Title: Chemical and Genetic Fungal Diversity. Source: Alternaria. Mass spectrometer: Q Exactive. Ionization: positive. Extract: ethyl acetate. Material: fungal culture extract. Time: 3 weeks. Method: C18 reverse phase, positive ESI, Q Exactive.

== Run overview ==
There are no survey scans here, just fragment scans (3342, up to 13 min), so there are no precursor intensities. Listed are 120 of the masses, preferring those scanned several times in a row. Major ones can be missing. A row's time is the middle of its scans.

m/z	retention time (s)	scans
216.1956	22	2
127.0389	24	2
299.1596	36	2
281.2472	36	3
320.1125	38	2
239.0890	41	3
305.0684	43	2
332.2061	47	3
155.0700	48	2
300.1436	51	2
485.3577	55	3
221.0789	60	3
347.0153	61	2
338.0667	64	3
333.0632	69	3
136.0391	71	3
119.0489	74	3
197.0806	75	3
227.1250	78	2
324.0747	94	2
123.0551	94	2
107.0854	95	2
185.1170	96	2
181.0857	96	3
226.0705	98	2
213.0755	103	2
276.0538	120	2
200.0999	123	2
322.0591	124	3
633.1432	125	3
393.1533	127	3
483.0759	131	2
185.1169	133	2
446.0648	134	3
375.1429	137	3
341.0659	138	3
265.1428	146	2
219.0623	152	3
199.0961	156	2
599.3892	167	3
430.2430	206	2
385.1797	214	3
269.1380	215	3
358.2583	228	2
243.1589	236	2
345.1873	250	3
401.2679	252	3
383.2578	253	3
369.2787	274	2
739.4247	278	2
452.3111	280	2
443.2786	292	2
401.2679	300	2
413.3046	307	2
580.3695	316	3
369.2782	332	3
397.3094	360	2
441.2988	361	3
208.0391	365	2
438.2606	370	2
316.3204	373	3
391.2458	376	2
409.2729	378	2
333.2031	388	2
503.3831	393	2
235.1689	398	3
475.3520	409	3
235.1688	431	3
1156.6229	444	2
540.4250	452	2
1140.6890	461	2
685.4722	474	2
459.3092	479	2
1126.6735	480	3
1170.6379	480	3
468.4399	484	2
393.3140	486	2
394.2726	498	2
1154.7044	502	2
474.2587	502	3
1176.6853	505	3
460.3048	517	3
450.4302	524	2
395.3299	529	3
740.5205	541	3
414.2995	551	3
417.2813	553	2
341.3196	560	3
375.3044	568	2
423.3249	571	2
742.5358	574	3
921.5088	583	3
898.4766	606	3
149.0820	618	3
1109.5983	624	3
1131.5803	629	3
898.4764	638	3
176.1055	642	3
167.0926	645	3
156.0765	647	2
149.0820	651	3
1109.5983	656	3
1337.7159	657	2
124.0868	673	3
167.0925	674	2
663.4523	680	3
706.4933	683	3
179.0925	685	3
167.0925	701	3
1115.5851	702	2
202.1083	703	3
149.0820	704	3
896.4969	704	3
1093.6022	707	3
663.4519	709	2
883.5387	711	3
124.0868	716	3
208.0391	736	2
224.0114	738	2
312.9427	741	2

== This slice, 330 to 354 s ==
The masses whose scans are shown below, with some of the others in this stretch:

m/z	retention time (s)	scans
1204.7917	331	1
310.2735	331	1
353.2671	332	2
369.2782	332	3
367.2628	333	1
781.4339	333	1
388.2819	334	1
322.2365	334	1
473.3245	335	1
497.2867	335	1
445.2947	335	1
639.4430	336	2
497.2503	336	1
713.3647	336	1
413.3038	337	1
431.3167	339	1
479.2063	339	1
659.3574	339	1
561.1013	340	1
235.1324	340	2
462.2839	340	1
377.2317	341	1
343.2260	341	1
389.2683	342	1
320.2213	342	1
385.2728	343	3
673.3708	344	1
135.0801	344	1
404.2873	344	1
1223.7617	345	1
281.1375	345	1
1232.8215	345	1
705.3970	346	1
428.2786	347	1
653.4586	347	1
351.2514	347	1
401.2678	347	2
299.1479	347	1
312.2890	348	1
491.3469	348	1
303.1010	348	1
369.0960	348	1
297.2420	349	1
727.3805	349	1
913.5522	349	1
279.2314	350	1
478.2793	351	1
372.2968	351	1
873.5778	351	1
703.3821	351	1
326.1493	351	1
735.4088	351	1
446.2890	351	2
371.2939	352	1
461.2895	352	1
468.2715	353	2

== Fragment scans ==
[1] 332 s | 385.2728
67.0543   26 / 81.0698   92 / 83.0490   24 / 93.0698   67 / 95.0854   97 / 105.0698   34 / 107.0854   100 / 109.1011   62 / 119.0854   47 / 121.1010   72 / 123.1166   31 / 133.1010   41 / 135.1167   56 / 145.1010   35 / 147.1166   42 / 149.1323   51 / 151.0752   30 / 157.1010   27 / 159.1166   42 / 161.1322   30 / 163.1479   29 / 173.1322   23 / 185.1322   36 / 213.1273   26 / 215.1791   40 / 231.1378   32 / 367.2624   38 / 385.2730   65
Ion formula C25H37O3+; adduct and structure open. Estimated probability 1.00. Class: Prenol lipids.
Peak assignments: 385.2730 = C25H37O3+ precursor | 367.2624 = C25H35O2+ (loss of H2O) | 231.1378 = C15H19O2+ (loss of C10H18O) | 215.1791 = C16H23+ (loss of C9H14O3) | 213.1273 = C15H17O+ (loss of C10H20O2) | 185.1322 = C14H17+ | 173.1322 = C13H17+ | 163.1479 = C12H19+ | 161.1322 = C12H17+ | 159.1166 = C12H15+ | 157.1010 = C12H13+ | 151.0752 = C9H11O2+ | 149.1323 = C11H17+ | 147.1166 = C11H15+ | 145.1010 = C11H13+ | 135.1167 = C10H15+ | 133.1010 = C10H13+ | 123.1166 = C9H15+ | 121.1010 = C9H13+ | 119.0854 = C9H11+ | 109.1011 = C8H13+ | 107.0854 = C8H11+ | 105.0698 = C8H9+ | 95.0854 = C7H11+ | 93.0698 = C7H9+ | 83.0490 = C5H7O+ | 81.0698 = C6H9+ | 67.0543 = C5H7+

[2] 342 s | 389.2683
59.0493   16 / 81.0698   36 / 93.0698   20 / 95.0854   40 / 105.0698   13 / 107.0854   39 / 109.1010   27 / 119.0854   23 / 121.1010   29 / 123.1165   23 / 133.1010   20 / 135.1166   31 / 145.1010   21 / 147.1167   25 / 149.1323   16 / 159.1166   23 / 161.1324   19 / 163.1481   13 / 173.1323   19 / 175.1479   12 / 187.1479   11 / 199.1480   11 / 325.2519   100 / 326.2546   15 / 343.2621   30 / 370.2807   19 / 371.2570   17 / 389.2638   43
Ion formula C24H37O4+; adduct and structure open. Estimated probability 0.99.
Peak assignments: 389.2638 = C24H37O4+ precursor | 371.2570 = C24H35O3+ (loss of H2O) | 343.2621 = C23H35O2+ (loss of CH2O2) | 325.2519 = C23H33O+ (loss of CH2O2 + H2O) | 199.1480 = C15H19+ (loss of C9H18O4) | 187.1479 = C14H19+ | 175.1479 = C13H19+ | 173.1323 = C13H17+ | 163.1481 = C12H19+ | 161.1324 = C12H17+ | 159.1166 = C12H15+ | 149.1323 = C11H17+ | 147.1167 = C11H15+ | 145.1010 = C11H13+ | 135.1166 = C10H15+ | 133.1010 = C10H13+ | 123.1165 = C9H15+ | 121.1010 = C9H13+ | 119.0854 = C9H11+ | 109.1010 = C8H13+ | 107.0854 = C8H11+ | 105.0698 = C8H9+ | 95.0854 = C7H11+ | 93.0698 = C7H9+ | 81.0698 = C6H9+ | 59.0493 = C3H7O+

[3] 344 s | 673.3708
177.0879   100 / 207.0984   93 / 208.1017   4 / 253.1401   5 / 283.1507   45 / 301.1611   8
Candidate ion formulas, none certain: C39H54NaO8+, score 0.20.

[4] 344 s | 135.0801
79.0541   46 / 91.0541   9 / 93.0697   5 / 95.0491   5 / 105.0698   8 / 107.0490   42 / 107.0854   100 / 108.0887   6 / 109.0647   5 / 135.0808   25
Ion formula C9H11O+; adduct and structure open. Estimated probability 1.00.
Peak assignments: 135.0808 = C9H11O+ precursor | 109.0647 = C7H9O+ (loss of C2H2) | 107.0854 = C8H11+ (loss of CO) | 107.0490 = C7H7O+ (loss of C2H4) | 105.0698 = C8H9+ (loss of CH2O) | 95.0491 = C6H7O+ (loss of C3H4) | 93.0697 = C7H9+ (loss of C2H2O) | 91.0541 = C7H7+ (loss of C2H4O) | 79.0541 = C6H7+ (loss of C3H4O)

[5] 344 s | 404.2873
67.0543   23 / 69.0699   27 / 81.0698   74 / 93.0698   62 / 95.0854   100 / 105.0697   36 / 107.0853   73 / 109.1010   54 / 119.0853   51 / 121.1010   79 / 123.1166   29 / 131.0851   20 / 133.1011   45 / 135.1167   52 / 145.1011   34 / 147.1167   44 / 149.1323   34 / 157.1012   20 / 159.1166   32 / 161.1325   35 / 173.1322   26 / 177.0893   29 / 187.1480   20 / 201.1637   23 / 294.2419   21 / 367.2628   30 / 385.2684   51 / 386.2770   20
Neutral losses: H2O to 386.2770. Small ions: 173.1322 C13H17+, 161.1325 C12H17+, 159.1166 C12H15+, 157.1012 C12H13+, 149.1323 C11H17+, 147.1167 C11H15+, 145.1011 C11H13+, 135.1167 C10H15+, 133.1011 C10H13+, 131.0851 C10H11+, 123.1166 C9H15+, 121.1010 C9H13+, 119.0853 C9H11+, 109.1010 C8H13+, 107.0853 C8H11+, 105.0697 C8H9+, 95.0854 C7H11+, 93.0698 C7H9+, 81.0698 C6H9+, 69.0699 C5H9+, 67.0543 C5H7+.

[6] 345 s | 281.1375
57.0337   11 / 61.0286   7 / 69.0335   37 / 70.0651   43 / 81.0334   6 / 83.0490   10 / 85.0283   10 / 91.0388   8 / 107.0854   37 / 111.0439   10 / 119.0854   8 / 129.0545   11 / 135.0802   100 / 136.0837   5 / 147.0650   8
Neutral losses: C6H10O4 to 135.0802. Small ions: 147.0650 C6H11O4+, 135.0802 C9H11O+, 129.0545 C6H9O3+, 119.0854 C9H11+, 111.0439 C6H7O2+, 107.0854 C8H11+, 91.0388 C3H7O3+, 85.0283 C4H5O2+, 83.0490 C5H7O+, 81.0334 C5H5O+, 70.0651 C4H8N+, 69.0335 C4H5O+, 61.0286 C2H5O2+, 57.0337 C3H5O+. Commonly read as 70.0651 (proline immonium), though other structures fit.

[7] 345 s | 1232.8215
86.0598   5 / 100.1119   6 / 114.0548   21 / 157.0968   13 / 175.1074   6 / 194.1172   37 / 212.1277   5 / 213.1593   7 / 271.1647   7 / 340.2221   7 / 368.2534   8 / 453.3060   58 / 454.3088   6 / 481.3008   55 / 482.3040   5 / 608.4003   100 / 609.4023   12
C62H110N11O14+; most likely C31H53N5O7 as [2M+NH4]+. No structure assigned. Estimated probability 0.92. Class: Peptidomimetics. This ion alone may not settle the call.
Peak assignments: 368.2534 = C19H34N3O4+ | 340.2221 = C17H30N3O4+ | 271.1647 = C13H23N2O4+ | 213.1593 = C11H21N2O2+ | 212.1277 = C11H18NO3+ | 194.1172 = C11H16NO2+ | 175.1074 = C7H15N2O3+ | 157.0968 = C7H13N2O2+ | 114.0548 = C5H8NO2+ | 100.1119 = C6H14N+ | 86.0598 = C4H8NO+

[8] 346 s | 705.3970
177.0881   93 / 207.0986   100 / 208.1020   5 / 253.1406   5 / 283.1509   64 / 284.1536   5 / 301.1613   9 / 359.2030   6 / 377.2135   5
Candidate ion formulas, none certain: C40H58NaO9+, score 0.41.

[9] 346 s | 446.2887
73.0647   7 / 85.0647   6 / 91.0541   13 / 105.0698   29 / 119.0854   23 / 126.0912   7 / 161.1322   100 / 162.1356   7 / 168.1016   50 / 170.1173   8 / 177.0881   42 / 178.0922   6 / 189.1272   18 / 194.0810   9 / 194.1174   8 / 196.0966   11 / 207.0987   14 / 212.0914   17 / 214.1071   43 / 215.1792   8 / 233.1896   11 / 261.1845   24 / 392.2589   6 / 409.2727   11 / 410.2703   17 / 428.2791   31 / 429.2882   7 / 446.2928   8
Ion formula C26H40NO5+; adduct and structure open. Estimated probability 1.00.
Peak assignments: 446.2928 = C26H40NO5+ precursor | 428.2791 = C26H38NO4+ (loss of H2O) | 392.2589 = C26H34NO2+ (loss of 3 H2O) | 261.1845 = C17H25O2+ (loss of C9H15NO3) | 233.1896 = C16H25O+ | 215.1792 = C16H23+ | 214.1071 = C10H16NO4+ | 212.0914 = C10H14NO4+ | 196.0966 = C10H14NO3+ | 194.1174 = C11H16NO2+ | 194.0810 = C10H12NO3+ | 189.1272 = C13H17O+ | 170.1173 = C9H16NO2+ | 168.1016 = C9H14NO2+ | 161.1322 = C12H17+ | 126.0912 = C7H12NO+ | 119.0854 = C9H11+ | 105.0698 = C8H9+ | 91.0541 = C7H7+ | 85.0647 = C5H9O+ | 73.0647 = C4H9O+

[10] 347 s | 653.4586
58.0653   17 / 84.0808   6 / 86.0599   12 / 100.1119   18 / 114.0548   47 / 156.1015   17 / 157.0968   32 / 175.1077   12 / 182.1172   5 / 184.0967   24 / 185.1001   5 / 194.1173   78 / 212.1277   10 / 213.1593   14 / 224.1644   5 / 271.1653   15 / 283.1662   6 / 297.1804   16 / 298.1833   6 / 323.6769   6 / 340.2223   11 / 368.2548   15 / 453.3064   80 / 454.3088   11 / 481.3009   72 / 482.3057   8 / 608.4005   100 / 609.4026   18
Best ion formula, uncertain: C33H61N6O7+. Estimated probability 0.55.
Peak assignments: 608.4005 = C31H54N5O7+ (loss of C2H7N) | 481.3009 = C24H41N4O6+ (loss of C9H20N2O) | 453.3064 = C23H41N4O5+ | 368.2548 = C19H34N3O4+ | 340.2223 = C17H30N3O4+ | 297.1804 = C15H25N2O4+ | 283.1662 = C15H19N6+ | 224.1644 = C13H22NO2+ | 213.1593 = C11H21N2O2+ | 212.1277 = C11H18NO3+ | 194.1173 = C11H16NO2+ | 184.0967 = C9H14NO3+ | 182.1172 = C10H16NO2+ | 175.1077 = C7H15N2O3+ | 157.0968 = C7H13N2O2+ | 156.1015 = C8H14NO2+ | 114.0548 = C5H8NO2+ | 100.1119 = C6H14N+ | 86.0599 = C4H8NO+ | 84.0808 = C5H10N+ | 58.0653 = C3H8N+

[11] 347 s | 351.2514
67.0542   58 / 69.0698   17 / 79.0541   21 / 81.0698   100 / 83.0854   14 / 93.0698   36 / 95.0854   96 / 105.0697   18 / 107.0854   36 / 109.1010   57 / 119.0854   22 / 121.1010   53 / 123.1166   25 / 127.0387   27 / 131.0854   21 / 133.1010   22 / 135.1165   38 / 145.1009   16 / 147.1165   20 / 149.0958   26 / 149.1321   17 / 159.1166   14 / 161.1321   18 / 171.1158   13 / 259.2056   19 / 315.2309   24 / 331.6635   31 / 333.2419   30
A weak lead: MG 18:3;O, C21H36O5, [M+H-H2O]+. Estimated probability 0.63.
Peak assignments: 333.2419 = C21H33O3+ (loss of H2O) | 315.2309 = C21H31O2+ (loss of 2 H2O) | 259.2056 = C18H27O+ (loss of C3H8O3) | 171.1158 = C13H15+ | 161.1321 = C12H17+ (loss of C9H18O4) | 159.1166 = C12H15+ (loss of C9H20O4) | 149.1321 = C11H17+ | 149.0958 = C10H13O+ | 147.1165 = C11H15+ | 145.1009 = C11H13+ | 135.1165 = C10H15+ | 133.1010 = C10H13+ | 131.0854 = C10H11+ | 127.0387 = C6H7O3+ | 123.1166 = C9H15+ | 121.1010 = C9H13+ | 119.0854 = C9H11+ | 109.1010 = C8H13+ | 107.0854 = C8H11+ | 105.0697 = C8H9+ | 95.0854 = C7H11+ | 93.0698 = C7H9+ | 83.0854 = C6H11+ | 81.0698 = C6H9+ | 79.0541 = C6H7+ | 69.0698 = C5H9+ | 67.0542 = C5H7+

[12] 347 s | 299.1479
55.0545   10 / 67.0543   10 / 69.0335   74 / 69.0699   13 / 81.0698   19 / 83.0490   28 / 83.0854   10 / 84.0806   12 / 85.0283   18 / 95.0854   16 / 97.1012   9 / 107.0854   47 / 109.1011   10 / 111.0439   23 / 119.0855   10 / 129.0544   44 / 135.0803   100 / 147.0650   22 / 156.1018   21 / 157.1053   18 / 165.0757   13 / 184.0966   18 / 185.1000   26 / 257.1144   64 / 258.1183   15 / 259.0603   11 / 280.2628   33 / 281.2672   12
Neutral losses: C6H12O6 to 119.0855. Small ions: 165.0757 C6H13O5+, 156.1018 C8H14NO2+, 147.0650 C6H11O4+, 135.0803 C9H11O+, 129.0544 C6H9O3+, 119.0855 C9H11+, 111.0439 C6H7O2+, 109.1011 C8H13+, 107.0854 C8H11+, 97.1012 C7H13+, 95.0854 C7H11+, 85.0283 C4H5O2+, 84.0806 C5H10N+, 83.0854 C6H11+, 83.0490 C5H7O+, 81.0698 C6H9+, 69.0699 C5H9+, 69.0335 C4H5O+, 67.0543 C5H7+, 55.0545 C4H7+.

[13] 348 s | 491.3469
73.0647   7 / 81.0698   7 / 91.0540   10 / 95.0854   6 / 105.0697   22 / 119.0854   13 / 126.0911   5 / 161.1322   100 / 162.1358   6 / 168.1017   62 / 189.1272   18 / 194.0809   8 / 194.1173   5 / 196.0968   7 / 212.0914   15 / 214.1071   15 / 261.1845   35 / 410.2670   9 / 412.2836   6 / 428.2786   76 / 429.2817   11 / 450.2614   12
Best ion formula, uncertain: C28H47N2O5+. Estimated probability 0.77.
Peak assignments: 428.2786 = C26H38NO4+ | 412.2836 = C26H38NO3+ | 410.2670 = C26H36NO3+ | 261.1845 = C17H25O2+ | 214.1071 = C10H16NO4+ | 212.0914 = C10H14NO4+ | 196.0968 = C10H14NO3+ | 194.1173 = C11H16NO2+ | 194.0809 = C10H12NO3+ | 189.1272 = C13H17O+ | 168.1017 = C9H14NO2+ | 161.1322 = C12H17+ | 126.0911 = C7H12NO+ | 119.0854 = C9H11+ | 105.0697 = C8H9+ | 95.0854 = C7H11+ | 91.0540 = C7H7+ | 81.0698 = C6H9+ | 73.0647 = C4H9O+

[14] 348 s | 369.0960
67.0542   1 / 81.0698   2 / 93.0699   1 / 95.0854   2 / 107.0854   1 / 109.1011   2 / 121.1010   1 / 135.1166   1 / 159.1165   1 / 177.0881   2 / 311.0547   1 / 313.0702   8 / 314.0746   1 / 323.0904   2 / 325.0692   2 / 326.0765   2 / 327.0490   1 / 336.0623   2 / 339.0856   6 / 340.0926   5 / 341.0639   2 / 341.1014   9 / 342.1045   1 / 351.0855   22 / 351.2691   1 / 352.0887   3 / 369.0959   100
C20H17O7+; most likely C20H16O7 as [M+H]+. No structure assigned. Estimated probability 0.87. Class: Anthracenes.
Candidates for C20H16O7 [M+H]+, with the chance of each: COc1cc(O)c2c(c1)C(=O)c1cc(OC)c3c(c1C2=O)OC1OCCC31, p=7% | 6,8-O-Dimethylversicolorin B, COc1cc(OC)c2c(c1)C(=O)c1cc3c(c(O)c1C2=O)C1CCOC1O3, p=4% | Aversin, COc1cc(O)c2c(c1)C(=O)c1cc3c(c(OC)c1C2=O)C1CCOC1O3, p=3% | not listed, p=86%
Peak assignments: 369.0959 = C20H17O7+ precursor | 351.0855 = C20H15O6+ (loss of H2O) | 341.1014 = C19H17O6+ (loss of CO) | 341.0639 = C18H13O7+ (loss of C2H4) | 340.0926 = C19H16O6+• | 339.0856 = C19H15O6+ (loss of CH2O) | 327.0490 = C17H11O7+ (loss of C3H6) | 325.0692 = C18H13O6+ (loss of C2H4O) | 323.0904 = C19H15O5+ (loss of CH2O2) | 313.0702 = C17H13O6+ (loss of C3H4O) | 311.0547 = C17H11O6+ (loss of C3H6O) | 107.0854 = C8H11+ | 93.0699 = C7H9+ | 81.0698 = C6H9+ | 67.0542 = C5H7+

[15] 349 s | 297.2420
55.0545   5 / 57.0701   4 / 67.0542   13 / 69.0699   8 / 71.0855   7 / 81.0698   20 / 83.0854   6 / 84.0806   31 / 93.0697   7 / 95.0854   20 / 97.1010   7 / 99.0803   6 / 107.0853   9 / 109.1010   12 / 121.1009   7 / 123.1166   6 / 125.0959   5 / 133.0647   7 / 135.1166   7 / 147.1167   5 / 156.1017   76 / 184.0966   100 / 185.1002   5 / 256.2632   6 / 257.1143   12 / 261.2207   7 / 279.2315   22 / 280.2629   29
Neutral losses: H2O to 279.2315. Small ions: 135.1166 C10H15+, 125.0959 C8H13O+, 123.1166 C9H15+, 121.1009 C9H13+, 109.1010 C8H13+, 107.0853 C8H11+, 99.0803 C6H11O+, 97.1010 C7H13+, 95.0854 C7H11+, 93.0697 C7H9+, 84.0806 C5H10N+, 83.0854 C6H11+, 81.0698 C6H9+, 71.0855 C5H11+, 69.0699 C5H9+, 67.0542 C5H7+. Commonly read as 84.0806 (lysine or pipecolate immonium), though other structures fit.

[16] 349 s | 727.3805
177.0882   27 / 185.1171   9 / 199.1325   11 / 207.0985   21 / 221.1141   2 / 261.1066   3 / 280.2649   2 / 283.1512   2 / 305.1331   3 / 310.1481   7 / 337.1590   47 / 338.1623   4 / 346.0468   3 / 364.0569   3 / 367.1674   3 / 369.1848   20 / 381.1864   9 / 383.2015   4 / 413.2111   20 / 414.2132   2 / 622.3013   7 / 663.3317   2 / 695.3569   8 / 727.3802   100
Best ion formula, uncertain: C27H52N12NaO10+. Estimated probability 0.52.
Candidates for C27H52N12O10 [M+Na]+, with the chance of each: COCN(COC)c1nc(N(COC)COC)nc(N(COC)CN(COC)c2nc(N(COC)COC)nc(N(COC)COC)n2)n1, p=46% | not listed, p=54%
Peak assignments: 727.3802 = C27H52N12NaO10+ precursor | 695.3569 = C26H48N12NaO9+ (loss of CH4O) | 622.3013 = C23H41N11NaO8+ (loss of C4H11NO2) | 261.1066 = C9H14N6NaO2+ | 199.1325 = C11H19O3+ | 185.1171 = C10H17O3+

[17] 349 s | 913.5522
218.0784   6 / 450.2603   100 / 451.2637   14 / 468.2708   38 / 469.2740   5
Best ion formula, uncertain: C52H78N2NaO10+. Estimated probability 0.83.
Peak assignments: 468.2708 = C26H39NNaO5+ | 450.2603 = C26H37NNaO4+ | 218.0784 = C10H13NNaO3+

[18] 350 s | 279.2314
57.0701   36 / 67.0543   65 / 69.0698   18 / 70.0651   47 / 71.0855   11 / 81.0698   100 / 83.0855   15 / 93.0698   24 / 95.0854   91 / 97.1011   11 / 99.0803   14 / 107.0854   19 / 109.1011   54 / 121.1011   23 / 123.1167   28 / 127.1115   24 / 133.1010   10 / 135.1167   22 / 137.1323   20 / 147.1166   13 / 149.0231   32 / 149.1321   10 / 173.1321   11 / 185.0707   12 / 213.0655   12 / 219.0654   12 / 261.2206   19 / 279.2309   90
The ion is best explained as C18H31O2+.
Peak assignments: 279.2309 = C18H31O2+ precursor | 261.2206 = C18H29O+ (loss of H2O) | 149.1321 = C11H17+ (loss of C7H14O2) | 147.1166 = C11H15+ (loss of C7H16O2) | 137.1323 = C10H17+ (loss of C8H14O2) | 135.1167 = C10H15+ (loss of C8H16O2) | 133.1010 = C10H13+ (loss of C8H18O2) | 127.1115 = C8H15O+ (loss of C10H16O) | 123.1167 = C9H15+ (loss of C9H16O2) | 121.1011 = C9H13+ (loss of C9H18O2) | 109.1011 = C8H13+ (loss of C10H18O2) | 107.0854 = C8H11+ (loss of C10H20O2) | 99.0803 = C6H11O+ (loss of C12H20O) | 97.1011 = C7H13+ (loss of C11H18O2) | 95.0854 = C7H11+ (loss of C11H20O2) | 93.0698 = C7H9+ (loss of C11H22O2) | 83.0855 = C6H11+ (loss of C12H20O2) | 81.0698 = C6H9+ (loss of C12H22O2) | 71.0855 = C5H11+ | 69.0698 = C5H9+ | 67.0543 = C5H7+ | 57.0701 = C4H9+

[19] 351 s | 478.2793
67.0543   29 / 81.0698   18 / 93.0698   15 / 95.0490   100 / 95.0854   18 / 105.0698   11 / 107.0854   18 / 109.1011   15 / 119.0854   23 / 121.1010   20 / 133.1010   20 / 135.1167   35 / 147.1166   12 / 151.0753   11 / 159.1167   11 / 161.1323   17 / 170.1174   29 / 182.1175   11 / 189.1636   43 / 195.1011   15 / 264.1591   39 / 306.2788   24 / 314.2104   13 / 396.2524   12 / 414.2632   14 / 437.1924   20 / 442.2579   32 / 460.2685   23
C26H40NO7+; most likely C26H39NO7 as [M+H]+. No structure assigned. Estimated probability 0.85.
Peak assignments: 460.2685 = C26H38NO6+ (loss of H2O) | 442.2579 = C26H36NO5+ (loss of 2 H2O) | 414.2632 = C25H36NO4+ (loss of CH2O2 + H2O) | 396.2524 = C25H34NO3+ | 314.2104 = C20H28NO2+ (loss of C6H12O5) | 306.2788 = C20H36NO+ (loss of C6H4O6) | 264.1591 = C15H22NO3+ | 195.1011 = C11H15O3+ | 189.1636 = C14H21+ | 182.1175 = C10H16NO2+ | 170.1174 = C9H16NO2+ | 161.1323 = C12H17+ | 159.1167 = C12H15+ | 151.0753 = C9H11O2+ | 147.1166 = C11H15+ | 135.1167 = C10H15+ | 133.1010 = C10H13+ | 121.1010 = C9H13+ | 119.0854 = C9H11+ | 109.1011 = C8H13+ | 107.0854 = C8H11+ | 105.0698 = C8H9+ | 95.0854 = C7H11+ | 95.0490 = C6H7O+ | 93.0698 = C7H9+ | 81.0698 = C6H9+ | 67.0543 = C5H7+

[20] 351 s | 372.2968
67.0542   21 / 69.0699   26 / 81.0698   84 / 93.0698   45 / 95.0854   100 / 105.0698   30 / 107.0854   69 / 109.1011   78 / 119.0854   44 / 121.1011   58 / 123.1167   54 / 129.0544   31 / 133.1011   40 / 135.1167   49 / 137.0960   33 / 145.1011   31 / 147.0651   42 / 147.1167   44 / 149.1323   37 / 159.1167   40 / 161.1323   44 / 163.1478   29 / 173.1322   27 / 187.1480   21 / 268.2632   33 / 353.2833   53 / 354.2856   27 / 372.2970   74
Ion formula C25H39O2+; adduct and structure open. The selected precursor is its M+1 isotope peak. Estimated probability 0.95.

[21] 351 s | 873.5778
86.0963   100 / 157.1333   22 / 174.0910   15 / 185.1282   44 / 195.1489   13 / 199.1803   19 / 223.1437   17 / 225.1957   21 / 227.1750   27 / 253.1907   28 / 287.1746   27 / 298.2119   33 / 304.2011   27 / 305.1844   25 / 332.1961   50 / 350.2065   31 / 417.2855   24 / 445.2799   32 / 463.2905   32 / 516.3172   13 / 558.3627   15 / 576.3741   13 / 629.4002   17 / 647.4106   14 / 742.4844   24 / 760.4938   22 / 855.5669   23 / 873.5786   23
Neutral losses: H2O to 855.5669. Small ions: 157.1333 C8H17N2O+, 86.0963 C5H12N+. Commonly read as 86.0963 (leucine or isoleucine immonium), though other structures fit.

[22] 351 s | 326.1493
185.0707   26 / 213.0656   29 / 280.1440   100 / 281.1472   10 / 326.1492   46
C18H20N3O3+; most likely C18H19N3O3 as [M+H]+. No structure assigned. Estimated probability 0.99.
Candidates for C18H19N3O3 [M+H]+, with the chance of each: CCC(C)C(NC(=O)c1cc2c(cn1)[nH]c1ccccc12)C(=O)O, p=5% | CC(C)CC(NC(=O)c1nccc2c1[nH]c1ccccc12)C(=O)O (in silico), p=4% | CC(C)CC(NC(=O)c1cc2c(cn1)[nH]c1ccccc12)C(=O)O, p=3% | not listed, p=88%
Peak assignments: 326.1492 = C18H20N3O3+ precursor | 280.1440 = C17H18N3O+ (loss of CH2O2) | 213.0656 = C12H9N2O2+ (loss of C6H11NO) | 185.0707 = C11H9N2O+ (loss of C7H11NO2)

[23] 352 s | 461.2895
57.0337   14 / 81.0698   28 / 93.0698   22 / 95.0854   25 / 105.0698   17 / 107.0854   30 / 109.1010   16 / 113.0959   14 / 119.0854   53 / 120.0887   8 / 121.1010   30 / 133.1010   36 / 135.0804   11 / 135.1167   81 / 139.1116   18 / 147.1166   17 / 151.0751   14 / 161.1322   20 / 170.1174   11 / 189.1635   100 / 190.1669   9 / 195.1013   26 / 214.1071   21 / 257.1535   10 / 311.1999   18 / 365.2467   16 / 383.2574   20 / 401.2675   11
C27H41O6+; most likely C27H40O6 as [M+H]+. No structure assigned. Estimated probability 0.71.
Peak assignments: 401.2675 = C25H37O4+ (loss of C2H4O2) | 383.2574 = C25H35O3+ (loss of C2H6O3) | 365.2467 = C25H33O2+ | 311.1999 = C21H27O2+ (loss of C6H14O4) | 257.1535 = C17H21O2+ | 195.1013 = C11H15O3+ | 189.1635 = C14H21+ | 161.1322 = C12H17+ | 151.0751 = C9H11O2+ | 147.1166 = C11H15+ | 139.1116 = C9H15O+ | 135.1167 = C10H15+ | 135.0804 = C9H11O+ | 133.1010 = C10H13+ | 121.1010 = C9H13+ | 119.0854 = C9H11+ | 113.0959 = C7H13O+ | 109.1010 = C8H13+ | 107.0854 = C8H11+ | 105.0698 = C8H9+ | 95.0854 = C7H11+ | 93.0698 = C7H9+ | 81.0698 = C6H9+ | 57.0337 = C3H5O+

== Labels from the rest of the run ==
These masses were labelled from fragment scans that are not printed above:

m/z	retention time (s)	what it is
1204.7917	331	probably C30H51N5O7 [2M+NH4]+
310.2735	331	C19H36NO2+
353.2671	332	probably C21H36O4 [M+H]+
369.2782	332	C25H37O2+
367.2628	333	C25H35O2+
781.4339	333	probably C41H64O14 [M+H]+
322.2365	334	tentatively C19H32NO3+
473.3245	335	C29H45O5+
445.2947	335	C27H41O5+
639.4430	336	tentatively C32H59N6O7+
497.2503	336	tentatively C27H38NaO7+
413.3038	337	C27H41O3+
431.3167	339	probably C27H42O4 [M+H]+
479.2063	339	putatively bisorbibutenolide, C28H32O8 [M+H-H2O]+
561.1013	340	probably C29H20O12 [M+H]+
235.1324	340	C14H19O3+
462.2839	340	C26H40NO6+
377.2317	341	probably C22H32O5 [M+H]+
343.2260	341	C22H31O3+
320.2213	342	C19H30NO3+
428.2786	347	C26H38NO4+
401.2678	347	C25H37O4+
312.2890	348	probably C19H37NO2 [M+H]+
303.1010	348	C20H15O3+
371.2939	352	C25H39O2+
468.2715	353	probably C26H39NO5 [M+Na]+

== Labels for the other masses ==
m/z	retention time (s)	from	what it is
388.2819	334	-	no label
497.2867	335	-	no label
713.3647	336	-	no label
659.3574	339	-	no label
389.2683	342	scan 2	C24H37O4+
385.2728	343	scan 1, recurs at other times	C25H37O3+ (perhaps background, or a peak's tail)
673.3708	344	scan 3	no label
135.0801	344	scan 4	C9H11O+
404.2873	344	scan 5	no label
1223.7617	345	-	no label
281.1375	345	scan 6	no label
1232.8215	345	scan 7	probably C31H53N5O7 [2M+NH4]+
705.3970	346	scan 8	no label
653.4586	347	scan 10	tentatively C33H61N6O7+
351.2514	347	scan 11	tentatively MG 18:3;O, C21H36O5 [M+H-H2O]+
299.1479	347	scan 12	no label
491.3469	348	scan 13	tentatively C28H47N2O5+
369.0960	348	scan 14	probably C20H16O7 [M+H]+
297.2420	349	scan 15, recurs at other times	no label (perhaps background, or a peak's tail)
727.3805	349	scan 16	tentatively C27H52N12NaO10+
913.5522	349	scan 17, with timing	probably [2M+Na]+ of the molecule that gives 468.2715 (C26H39NO5)
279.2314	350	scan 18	C18H31O2+
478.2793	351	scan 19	probably C26H39NO7 [M+H]+
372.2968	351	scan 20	perhaps an isotope peak of C25H39O2+
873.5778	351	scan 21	no label
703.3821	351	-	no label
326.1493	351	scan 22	probably C18H19N3O3 [M+H]+
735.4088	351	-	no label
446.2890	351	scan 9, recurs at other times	C26H40NO5+ (perhaps background, or a peak's tail)
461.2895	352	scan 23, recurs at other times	probably C27H40O6 [M+H]+ (perhaps background, or a peak's tail)

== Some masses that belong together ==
- At 353 s, 2 masses probably come from one molecule, C26H39NO5: 468.2715 [M+Na]+ and 913.5522 [2M+Na]+.